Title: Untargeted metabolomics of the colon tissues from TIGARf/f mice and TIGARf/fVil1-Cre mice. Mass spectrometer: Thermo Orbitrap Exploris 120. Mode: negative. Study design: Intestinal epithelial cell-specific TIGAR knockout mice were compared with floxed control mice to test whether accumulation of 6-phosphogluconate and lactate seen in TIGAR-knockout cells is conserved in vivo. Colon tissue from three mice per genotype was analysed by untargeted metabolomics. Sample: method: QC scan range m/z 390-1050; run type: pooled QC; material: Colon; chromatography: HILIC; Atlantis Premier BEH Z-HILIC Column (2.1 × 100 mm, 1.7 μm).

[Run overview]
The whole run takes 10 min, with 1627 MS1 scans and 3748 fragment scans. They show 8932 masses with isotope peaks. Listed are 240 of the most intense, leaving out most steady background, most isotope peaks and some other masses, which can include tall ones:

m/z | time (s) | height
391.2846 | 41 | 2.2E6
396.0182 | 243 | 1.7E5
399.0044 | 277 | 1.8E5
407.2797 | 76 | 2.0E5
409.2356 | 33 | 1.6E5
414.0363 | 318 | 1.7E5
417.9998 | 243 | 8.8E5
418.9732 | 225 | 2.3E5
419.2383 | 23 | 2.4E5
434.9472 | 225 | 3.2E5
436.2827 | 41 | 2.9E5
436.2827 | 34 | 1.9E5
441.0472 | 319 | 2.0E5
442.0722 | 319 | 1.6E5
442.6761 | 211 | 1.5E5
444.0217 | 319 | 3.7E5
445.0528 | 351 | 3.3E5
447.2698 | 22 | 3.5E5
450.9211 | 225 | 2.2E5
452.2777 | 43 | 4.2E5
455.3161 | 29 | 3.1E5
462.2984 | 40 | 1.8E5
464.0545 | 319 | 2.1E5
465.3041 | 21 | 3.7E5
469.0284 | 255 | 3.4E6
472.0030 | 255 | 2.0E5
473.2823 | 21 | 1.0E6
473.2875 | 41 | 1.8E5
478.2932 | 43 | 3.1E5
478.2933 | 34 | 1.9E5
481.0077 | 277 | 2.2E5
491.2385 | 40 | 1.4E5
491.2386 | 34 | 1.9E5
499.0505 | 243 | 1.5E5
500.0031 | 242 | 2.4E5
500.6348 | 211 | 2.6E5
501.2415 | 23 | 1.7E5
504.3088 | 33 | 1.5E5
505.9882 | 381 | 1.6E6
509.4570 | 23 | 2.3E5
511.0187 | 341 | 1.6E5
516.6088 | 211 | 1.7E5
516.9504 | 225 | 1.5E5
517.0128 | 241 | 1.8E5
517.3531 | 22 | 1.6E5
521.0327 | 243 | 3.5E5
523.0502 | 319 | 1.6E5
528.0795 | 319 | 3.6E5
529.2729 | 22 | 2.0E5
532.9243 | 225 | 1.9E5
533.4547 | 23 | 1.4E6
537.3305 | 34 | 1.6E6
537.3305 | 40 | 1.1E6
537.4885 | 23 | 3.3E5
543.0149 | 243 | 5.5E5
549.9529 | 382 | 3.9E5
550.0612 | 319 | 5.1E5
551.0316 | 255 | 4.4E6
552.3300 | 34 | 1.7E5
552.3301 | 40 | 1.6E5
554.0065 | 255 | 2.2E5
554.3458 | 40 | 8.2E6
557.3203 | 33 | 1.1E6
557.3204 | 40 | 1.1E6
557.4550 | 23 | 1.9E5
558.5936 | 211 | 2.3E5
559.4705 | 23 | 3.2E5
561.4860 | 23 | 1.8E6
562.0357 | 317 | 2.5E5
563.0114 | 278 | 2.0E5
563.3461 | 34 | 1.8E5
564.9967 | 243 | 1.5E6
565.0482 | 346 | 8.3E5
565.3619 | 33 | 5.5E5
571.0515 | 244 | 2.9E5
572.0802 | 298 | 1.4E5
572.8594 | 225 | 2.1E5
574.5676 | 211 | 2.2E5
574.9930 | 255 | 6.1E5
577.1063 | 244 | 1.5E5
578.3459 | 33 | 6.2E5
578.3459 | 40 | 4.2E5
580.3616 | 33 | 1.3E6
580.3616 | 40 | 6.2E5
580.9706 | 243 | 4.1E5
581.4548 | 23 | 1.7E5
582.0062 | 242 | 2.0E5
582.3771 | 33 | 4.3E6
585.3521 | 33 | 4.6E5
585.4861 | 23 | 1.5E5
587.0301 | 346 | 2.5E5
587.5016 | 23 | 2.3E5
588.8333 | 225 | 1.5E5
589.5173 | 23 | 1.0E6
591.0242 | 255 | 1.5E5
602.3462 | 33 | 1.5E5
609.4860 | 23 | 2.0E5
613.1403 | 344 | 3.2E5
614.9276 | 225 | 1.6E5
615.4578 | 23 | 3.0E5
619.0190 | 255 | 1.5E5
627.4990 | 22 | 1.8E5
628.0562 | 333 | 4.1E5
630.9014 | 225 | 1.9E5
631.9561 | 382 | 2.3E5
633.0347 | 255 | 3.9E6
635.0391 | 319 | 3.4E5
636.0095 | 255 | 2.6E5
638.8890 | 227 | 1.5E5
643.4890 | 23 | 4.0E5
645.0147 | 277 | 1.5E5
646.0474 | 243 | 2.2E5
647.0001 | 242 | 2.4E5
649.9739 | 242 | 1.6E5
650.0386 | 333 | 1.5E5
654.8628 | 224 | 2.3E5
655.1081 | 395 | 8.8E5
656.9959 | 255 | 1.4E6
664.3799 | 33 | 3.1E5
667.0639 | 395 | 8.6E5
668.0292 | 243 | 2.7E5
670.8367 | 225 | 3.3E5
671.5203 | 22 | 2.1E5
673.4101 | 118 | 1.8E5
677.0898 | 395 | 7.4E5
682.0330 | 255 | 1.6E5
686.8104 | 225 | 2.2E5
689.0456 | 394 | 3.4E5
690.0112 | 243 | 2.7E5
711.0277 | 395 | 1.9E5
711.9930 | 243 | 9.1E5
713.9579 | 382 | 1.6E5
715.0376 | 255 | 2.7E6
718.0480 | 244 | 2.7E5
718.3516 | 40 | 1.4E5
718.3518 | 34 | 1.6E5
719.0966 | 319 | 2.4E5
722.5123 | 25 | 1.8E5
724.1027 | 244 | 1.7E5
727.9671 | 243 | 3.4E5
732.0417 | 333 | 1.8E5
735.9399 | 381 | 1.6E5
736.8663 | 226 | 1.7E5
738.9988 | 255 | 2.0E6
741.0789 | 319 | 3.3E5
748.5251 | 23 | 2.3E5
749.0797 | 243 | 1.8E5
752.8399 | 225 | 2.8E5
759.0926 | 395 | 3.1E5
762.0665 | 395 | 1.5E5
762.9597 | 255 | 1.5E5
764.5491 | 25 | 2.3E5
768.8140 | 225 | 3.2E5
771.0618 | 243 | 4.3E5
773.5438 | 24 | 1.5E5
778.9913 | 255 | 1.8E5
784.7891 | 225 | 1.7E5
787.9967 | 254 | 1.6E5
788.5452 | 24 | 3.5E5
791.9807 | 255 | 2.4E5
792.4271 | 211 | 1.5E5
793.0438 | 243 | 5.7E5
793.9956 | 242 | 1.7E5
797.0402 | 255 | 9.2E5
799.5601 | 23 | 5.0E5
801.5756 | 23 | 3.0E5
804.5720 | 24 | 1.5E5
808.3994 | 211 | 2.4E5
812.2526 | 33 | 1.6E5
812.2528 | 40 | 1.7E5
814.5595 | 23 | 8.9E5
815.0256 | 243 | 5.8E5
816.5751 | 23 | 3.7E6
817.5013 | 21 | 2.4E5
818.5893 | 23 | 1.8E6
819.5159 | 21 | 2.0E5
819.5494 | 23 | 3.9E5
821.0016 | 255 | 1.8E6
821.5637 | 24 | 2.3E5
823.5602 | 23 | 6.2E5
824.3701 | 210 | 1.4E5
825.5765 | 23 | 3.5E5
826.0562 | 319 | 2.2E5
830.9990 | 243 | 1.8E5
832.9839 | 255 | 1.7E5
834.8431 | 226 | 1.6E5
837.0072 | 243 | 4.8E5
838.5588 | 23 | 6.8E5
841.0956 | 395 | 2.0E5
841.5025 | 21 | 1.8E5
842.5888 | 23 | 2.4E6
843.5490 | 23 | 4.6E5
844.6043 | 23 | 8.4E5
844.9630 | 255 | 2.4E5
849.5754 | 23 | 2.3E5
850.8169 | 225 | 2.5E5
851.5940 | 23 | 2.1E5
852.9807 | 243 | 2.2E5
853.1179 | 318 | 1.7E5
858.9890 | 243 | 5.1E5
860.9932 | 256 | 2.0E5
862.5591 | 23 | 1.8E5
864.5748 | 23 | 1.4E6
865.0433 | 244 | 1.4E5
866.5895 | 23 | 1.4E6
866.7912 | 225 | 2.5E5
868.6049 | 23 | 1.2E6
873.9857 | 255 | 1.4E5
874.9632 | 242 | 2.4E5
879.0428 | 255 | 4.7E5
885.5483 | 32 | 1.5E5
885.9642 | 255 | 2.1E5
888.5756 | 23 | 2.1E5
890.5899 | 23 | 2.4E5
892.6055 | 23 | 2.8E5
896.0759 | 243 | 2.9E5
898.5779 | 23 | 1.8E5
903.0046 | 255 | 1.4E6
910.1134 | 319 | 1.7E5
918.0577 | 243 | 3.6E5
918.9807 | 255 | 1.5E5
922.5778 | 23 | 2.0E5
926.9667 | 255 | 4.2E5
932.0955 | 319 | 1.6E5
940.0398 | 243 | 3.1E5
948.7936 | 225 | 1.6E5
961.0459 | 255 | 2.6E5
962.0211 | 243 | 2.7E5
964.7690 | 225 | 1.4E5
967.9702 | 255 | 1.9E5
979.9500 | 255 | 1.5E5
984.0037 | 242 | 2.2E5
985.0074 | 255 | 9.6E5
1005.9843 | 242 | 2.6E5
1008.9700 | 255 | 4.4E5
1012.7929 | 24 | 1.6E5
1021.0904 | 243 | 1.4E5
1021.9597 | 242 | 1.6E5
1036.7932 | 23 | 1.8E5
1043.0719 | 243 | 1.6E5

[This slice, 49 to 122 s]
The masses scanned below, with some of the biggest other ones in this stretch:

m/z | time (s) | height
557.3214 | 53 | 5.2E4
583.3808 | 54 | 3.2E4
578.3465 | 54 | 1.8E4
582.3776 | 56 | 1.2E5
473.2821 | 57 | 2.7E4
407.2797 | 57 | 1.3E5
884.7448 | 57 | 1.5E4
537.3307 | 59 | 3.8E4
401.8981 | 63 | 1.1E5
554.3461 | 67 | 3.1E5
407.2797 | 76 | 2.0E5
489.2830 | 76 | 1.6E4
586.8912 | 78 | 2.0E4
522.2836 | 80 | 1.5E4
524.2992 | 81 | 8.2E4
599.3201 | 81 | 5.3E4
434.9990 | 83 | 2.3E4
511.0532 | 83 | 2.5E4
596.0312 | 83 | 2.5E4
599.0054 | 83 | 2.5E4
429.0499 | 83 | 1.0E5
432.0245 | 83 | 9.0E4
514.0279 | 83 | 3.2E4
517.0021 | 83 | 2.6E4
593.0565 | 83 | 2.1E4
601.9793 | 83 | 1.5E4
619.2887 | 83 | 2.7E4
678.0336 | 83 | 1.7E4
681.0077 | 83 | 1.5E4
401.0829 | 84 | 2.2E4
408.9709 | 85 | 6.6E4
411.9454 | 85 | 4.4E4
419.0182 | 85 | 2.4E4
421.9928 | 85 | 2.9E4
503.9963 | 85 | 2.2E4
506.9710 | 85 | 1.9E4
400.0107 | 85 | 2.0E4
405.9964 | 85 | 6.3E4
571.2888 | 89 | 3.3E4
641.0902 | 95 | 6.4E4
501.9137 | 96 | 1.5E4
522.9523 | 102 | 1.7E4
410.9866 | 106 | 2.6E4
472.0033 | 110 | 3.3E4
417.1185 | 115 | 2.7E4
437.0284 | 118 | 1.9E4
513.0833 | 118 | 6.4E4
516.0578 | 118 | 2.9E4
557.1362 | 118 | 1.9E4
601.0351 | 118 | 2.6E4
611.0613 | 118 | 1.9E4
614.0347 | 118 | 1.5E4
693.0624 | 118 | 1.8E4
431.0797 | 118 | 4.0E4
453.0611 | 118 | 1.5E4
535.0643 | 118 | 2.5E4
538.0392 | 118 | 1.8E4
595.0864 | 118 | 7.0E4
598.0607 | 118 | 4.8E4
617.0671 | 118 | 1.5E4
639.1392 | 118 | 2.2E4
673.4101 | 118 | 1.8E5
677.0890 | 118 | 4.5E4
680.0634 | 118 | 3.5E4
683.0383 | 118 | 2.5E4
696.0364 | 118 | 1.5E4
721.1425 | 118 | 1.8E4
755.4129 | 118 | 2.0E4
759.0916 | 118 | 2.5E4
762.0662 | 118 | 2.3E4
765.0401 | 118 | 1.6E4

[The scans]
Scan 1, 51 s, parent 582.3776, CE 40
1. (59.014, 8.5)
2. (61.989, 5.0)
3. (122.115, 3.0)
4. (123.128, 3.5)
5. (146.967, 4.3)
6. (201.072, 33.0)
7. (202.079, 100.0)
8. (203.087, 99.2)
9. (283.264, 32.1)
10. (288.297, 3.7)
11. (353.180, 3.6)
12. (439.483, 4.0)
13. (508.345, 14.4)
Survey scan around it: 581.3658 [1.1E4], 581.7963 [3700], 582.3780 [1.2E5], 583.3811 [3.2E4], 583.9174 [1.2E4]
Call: Probably LPC 18:0, C26H54NO7P, as [M+CH3COO]-. (p = 0.75).
Peaks: 59.014 = C2H3O2-; 283.264 = C18H35O2-

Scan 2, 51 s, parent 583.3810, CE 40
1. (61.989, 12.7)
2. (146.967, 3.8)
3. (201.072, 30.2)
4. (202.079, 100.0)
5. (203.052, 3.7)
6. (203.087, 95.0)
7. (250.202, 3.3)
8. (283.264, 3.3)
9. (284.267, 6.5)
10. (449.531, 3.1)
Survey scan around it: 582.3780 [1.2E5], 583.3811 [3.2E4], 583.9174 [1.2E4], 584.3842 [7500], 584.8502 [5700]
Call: The ion is C28H57NO9P-. (p = 0.98) Likely class: Glycerophospholipids. The selected precursor is its M+1 isotope peak.

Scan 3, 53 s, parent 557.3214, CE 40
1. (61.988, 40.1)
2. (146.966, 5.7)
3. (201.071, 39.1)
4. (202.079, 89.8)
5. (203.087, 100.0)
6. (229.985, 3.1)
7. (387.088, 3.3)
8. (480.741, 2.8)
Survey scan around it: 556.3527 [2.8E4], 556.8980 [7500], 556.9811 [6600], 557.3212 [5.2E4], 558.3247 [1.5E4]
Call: Formula only (level 4): ion C23H46FN4O10-; adduct uncertain.

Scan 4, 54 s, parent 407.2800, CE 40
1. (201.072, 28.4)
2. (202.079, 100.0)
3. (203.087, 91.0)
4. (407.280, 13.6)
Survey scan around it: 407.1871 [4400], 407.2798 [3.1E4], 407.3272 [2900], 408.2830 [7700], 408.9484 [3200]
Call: The ion is C24H39O5-.

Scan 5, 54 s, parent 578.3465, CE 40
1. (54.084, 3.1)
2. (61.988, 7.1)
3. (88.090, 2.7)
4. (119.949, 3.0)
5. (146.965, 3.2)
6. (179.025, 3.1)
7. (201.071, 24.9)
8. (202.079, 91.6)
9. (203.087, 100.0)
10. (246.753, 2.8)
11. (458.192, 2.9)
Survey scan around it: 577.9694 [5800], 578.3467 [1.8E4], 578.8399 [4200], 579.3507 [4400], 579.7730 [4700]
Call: Tentative composition C28H53NO9P-. (p = 0.83) Likely class: Glycerophospholipids. The spectrum may be mixed.

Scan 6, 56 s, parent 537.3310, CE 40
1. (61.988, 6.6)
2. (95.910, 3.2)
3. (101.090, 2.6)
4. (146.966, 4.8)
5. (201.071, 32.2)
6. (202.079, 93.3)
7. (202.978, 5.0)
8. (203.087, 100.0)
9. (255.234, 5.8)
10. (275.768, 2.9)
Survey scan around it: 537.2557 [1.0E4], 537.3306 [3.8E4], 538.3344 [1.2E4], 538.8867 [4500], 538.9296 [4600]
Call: Tentative formulas, best first: C25H50N2O8P-, score 0.22. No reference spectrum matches.

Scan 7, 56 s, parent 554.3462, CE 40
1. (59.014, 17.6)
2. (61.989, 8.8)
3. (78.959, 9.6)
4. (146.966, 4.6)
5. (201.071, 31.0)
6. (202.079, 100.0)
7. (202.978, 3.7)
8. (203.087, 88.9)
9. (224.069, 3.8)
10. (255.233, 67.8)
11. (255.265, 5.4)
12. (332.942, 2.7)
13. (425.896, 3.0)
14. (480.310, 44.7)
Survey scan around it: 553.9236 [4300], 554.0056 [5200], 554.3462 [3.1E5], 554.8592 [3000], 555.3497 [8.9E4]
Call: The ion is C26H53NO9P-. (p = 1.00).
Peaks: 59.014 = C2H3O2-; 78.959 = O3P-; 255.233 = C16H31O2-; 480.310 = C23H47NO7P-

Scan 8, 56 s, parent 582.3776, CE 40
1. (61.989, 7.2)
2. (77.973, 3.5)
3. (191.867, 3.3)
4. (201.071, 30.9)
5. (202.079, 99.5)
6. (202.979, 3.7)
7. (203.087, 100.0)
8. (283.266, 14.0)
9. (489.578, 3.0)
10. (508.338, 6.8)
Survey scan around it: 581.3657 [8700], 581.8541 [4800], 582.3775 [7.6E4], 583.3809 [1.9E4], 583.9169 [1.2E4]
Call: Ion C28H57NO9P-, likely [M+CH3COO]- of C26H54NO7P; structure open. (p = 0.90)

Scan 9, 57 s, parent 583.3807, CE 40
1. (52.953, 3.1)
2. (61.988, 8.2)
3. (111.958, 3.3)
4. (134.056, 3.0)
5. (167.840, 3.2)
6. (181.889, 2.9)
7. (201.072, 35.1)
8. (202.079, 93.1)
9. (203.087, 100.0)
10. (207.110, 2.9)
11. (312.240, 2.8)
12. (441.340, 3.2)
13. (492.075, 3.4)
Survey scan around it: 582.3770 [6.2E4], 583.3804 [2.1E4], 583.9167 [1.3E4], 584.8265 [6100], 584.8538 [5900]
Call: Tentatively the lipid LPC 18:0 (C26H54NO7P, [M+CH3COO]-). The selected precursor is its M+1 isotope peak. (p = 0.61)

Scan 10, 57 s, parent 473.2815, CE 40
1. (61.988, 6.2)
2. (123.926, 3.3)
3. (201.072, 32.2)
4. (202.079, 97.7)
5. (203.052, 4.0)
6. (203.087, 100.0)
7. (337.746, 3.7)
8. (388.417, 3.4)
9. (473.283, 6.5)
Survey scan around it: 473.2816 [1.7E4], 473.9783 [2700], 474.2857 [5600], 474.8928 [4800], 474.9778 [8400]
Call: Tentative formulas, best first: C30H37N2O3-, score 0.37. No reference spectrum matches.

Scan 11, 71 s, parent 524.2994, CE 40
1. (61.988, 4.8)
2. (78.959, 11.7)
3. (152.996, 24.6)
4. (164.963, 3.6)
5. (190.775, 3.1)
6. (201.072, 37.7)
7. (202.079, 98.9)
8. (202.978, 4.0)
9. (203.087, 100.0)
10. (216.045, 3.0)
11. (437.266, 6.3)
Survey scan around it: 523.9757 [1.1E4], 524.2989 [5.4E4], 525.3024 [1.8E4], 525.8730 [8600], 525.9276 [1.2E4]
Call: Tentative composition C24H47NO9P-. This spectrum alone may not be enough to confirm it. (p = 0.82).
Peaks: 78.959 = O3P-; 152.996 = C3H6O5P-

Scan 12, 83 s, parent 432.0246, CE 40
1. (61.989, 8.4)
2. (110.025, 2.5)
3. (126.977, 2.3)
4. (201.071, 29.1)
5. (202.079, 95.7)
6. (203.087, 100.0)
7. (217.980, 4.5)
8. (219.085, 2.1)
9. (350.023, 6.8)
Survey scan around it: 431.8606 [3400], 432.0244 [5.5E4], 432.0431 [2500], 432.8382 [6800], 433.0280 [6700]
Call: Tentative formulas, best first: C19H15ClN3O3S2-, score 0.11. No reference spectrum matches.

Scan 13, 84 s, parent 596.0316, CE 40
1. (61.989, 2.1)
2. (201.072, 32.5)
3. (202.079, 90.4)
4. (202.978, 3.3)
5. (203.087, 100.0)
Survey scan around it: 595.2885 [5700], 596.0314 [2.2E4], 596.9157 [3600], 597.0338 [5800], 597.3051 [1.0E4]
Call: Tentative formulas, best first: C18H20N3O16P2-, score 0.29. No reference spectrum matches.

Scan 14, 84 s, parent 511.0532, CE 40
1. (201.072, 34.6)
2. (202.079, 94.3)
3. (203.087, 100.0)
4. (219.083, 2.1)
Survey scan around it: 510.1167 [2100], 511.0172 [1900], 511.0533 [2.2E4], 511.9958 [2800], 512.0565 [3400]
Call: Tentative formulas, best first: C16H21N2O13P2-, score 0.08. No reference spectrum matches.

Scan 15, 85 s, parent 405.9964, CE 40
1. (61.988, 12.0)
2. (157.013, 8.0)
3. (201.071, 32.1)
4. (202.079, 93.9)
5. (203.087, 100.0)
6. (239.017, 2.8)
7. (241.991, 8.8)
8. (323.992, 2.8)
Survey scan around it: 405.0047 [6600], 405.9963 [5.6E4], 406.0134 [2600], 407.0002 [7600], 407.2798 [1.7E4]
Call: Tentative formulas, best first: C17H14BrClN3O2-, score 0.43. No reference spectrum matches.

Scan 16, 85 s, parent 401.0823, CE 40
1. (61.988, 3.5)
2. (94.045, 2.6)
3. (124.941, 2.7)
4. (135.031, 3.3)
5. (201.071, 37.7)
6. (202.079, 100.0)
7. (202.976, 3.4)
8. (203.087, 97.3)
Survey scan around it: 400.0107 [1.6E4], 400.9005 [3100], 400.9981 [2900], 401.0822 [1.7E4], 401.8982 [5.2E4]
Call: No formula scored well. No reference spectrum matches.

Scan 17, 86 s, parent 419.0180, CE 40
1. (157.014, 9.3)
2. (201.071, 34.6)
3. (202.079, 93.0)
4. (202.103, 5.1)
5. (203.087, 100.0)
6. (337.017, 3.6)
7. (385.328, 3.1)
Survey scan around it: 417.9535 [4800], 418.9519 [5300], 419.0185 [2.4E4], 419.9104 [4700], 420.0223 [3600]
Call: Tentative formulas, best first: C17H16BrN4O2S-, score 0.28. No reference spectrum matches.

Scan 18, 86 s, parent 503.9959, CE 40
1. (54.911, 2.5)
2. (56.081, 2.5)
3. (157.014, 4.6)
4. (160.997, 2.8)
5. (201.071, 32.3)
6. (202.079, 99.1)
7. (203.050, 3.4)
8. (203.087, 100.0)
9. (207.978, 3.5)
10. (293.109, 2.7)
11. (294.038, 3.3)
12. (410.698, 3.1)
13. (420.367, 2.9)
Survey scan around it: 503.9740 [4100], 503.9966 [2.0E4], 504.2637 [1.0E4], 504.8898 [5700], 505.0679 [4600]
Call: Reads as copper adduct ion (CuC15H20NO12Cl-). (p = 0.61)

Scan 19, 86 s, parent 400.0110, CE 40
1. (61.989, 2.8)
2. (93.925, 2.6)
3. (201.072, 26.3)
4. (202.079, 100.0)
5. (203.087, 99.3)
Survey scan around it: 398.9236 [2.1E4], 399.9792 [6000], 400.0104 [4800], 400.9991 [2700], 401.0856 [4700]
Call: Tentative formulas, best first: C20H16BrClNO-, score 0.48. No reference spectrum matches. The spectrum may be mixed.

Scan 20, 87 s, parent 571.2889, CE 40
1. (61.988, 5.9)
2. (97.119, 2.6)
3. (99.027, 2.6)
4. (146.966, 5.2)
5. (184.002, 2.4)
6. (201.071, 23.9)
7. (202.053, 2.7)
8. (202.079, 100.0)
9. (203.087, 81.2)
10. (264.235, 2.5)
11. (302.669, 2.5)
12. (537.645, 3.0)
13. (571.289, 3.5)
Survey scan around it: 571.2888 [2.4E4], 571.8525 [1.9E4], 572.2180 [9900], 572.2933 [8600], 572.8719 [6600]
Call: Tentatively the lipid LPI 16:0 (C25H49O12P, [M-H]-). (p = 0.64)

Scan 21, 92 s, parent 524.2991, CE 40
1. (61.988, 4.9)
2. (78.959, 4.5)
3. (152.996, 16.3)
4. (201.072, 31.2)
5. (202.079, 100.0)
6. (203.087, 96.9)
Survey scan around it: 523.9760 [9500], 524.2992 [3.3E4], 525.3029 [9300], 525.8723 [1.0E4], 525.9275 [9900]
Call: Best formula C24H48NO9P as [M-H]-; not identified further.
Peaks: 78.959 = O3P-; 152.996 = C3H6O5P-

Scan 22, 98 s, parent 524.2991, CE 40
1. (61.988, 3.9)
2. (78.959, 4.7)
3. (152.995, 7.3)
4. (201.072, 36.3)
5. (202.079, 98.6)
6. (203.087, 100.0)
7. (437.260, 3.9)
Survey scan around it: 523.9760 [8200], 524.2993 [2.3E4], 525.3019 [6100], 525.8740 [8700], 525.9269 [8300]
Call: Formula only (level 4): C24H48NO9P, [M-H]-.
Peaks: 78.959 = O3P-; 152.995 = C3H6O5P-

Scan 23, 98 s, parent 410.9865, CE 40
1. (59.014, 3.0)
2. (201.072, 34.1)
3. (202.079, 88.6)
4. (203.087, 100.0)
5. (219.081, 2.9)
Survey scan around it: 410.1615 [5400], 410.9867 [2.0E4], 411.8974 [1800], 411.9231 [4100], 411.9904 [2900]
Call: Tentative formulas, best first: C20H12BrO5-, score 0.12. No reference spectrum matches.

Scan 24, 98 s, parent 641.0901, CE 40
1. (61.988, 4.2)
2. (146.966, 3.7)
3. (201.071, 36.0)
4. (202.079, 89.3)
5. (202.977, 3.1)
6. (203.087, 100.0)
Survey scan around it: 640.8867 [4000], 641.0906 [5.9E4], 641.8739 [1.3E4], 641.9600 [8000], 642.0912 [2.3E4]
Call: Tentative formulas, best first: C29H25N2O11S2-, score 0.20. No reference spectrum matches.

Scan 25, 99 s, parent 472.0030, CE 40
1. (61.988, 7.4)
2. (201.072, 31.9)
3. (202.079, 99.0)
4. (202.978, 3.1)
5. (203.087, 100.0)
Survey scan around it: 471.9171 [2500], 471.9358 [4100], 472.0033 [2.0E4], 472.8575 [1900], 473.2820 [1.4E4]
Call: Reads as copper adduct ion (CuC14H16N3O10Na-). (p = 0.63)

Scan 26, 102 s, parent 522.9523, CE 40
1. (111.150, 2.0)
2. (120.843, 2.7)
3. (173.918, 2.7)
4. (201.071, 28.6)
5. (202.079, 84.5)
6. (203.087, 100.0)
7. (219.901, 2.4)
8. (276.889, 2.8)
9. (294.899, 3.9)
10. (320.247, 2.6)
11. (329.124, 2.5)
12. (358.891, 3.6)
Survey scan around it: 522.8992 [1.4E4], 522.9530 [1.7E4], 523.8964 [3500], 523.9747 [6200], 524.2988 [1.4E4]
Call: Tentative formulas, best first: C16H12ClN2O12S2-, score 0.09. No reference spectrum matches.

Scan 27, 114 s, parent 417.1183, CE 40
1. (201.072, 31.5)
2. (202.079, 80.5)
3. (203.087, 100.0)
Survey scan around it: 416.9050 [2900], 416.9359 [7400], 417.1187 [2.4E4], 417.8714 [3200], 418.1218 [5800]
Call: Tentative formulas, best first: C21H21O9-, score 0.78. The first would be C21H22O9 as [M-H]-. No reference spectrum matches.

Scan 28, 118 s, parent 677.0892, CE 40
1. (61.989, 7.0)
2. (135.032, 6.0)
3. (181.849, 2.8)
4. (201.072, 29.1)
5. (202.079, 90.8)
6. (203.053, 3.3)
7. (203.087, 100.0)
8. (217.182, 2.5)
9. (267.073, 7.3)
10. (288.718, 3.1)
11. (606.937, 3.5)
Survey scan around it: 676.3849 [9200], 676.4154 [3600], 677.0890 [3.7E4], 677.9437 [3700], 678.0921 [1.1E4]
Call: Fragments with one fitting formula: 135.032 C5H3N4O-. Tentative formulas, best first: C23H27N4O16P2-, score 0.24. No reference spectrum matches.

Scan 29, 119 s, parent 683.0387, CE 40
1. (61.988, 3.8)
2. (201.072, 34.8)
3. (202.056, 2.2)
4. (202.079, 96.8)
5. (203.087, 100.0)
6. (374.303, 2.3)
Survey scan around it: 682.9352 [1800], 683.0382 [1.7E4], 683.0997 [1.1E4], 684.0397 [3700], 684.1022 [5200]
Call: Tentative formulas, best first: C18H25N2O22P2-, score 0.18. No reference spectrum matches.

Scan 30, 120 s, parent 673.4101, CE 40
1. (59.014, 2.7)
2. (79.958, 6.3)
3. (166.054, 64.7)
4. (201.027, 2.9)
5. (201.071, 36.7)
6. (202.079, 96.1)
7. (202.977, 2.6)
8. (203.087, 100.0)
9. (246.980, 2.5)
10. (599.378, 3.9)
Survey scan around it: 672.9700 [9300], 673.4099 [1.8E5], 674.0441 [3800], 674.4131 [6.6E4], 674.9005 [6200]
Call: Tentative formulas, best first: C34H61N2O9S-, score 0.76. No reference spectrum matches.

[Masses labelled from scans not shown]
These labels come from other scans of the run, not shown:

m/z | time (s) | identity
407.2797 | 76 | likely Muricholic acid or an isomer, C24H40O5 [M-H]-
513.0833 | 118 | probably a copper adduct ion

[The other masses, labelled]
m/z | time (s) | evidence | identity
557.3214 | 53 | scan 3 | C23H46FN4O10-
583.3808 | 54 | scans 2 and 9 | perhaps an isotope peak of C28H57NO9P-
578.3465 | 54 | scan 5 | tentatively C28H53NO9P- (the spectrum may be mixed)
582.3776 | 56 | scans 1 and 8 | likely LPC 18:0, C26H54NO7P [M+CH3COO]-
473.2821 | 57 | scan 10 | unknown
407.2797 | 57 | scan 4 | probably C24H39O5-
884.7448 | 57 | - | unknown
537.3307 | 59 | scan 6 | unknown
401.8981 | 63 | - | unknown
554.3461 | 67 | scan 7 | C26H53NO9P-
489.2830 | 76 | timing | probably [M-H+CH3COONa]- of the molecule that gives 407.2797 (likely Muricholic acid or an isomer)
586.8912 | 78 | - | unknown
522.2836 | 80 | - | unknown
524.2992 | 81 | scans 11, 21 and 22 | probably C24H48NO9P [M-H]-
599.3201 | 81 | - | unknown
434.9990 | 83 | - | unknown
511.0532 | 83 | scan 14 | unknown
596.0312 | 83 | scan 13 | unknown
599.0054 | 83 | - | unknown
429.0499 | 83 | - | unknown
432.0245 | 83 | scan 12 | unknown
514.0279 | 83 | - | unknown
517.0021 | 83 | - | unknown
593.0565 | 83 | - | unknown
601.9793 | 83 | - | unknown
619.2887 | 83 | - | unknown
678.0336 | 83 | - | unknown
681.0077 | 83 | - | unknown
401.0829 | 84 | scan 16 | unknown
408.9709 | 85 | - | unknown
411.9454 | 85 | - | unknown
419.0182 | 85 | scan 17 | unknown
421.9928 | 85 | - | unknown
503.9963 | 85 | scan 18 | probably a copper adduct ion
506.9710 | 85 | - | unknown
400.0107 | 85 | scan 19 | unknown
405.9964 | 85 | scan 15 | unknown
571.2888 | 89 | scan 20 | tentatively LPI 16:0, C25H49O12P [M-H]-
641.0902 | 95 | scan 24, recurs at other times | unknown (perhaps background, or a peak's tail)
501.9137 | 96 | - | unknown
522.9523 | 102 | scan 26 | unknown
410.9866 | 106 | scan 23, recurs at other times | unknown (perhaps background, or a peak's tail)
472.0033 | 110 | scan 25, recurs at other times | probably a copper adduct ion (perhaps background, or a peak's tail)
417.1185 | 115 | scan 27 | unknown
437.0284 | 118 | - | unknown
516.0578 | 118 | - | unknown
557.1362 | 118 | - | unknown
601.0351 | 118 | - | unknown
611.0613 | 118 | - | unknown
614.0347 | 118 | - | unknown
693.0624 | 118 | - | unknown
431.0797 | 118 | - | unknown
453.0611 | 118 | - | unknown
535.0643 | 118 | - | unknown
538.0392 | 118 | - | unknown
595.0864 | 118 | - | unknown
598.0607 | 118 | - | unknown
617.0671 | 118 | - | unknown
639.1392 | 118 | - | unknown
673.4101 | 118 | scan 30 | unknown
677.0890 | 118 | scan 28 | unknown
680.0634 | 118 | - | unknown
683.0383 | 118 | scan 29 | unknown
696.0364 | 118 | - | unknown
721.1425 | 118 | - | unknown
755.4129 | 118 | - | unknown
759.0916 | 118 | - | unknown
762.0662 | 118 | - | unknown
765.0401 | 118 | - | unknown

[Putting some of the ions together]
- At 76 s, 2 masses probably come from one molecule, likely Muricholic acid or an isomer (C24H40O5): 407.2797 [M-H]- and 489.2830 [M-H+CH3COONa]-.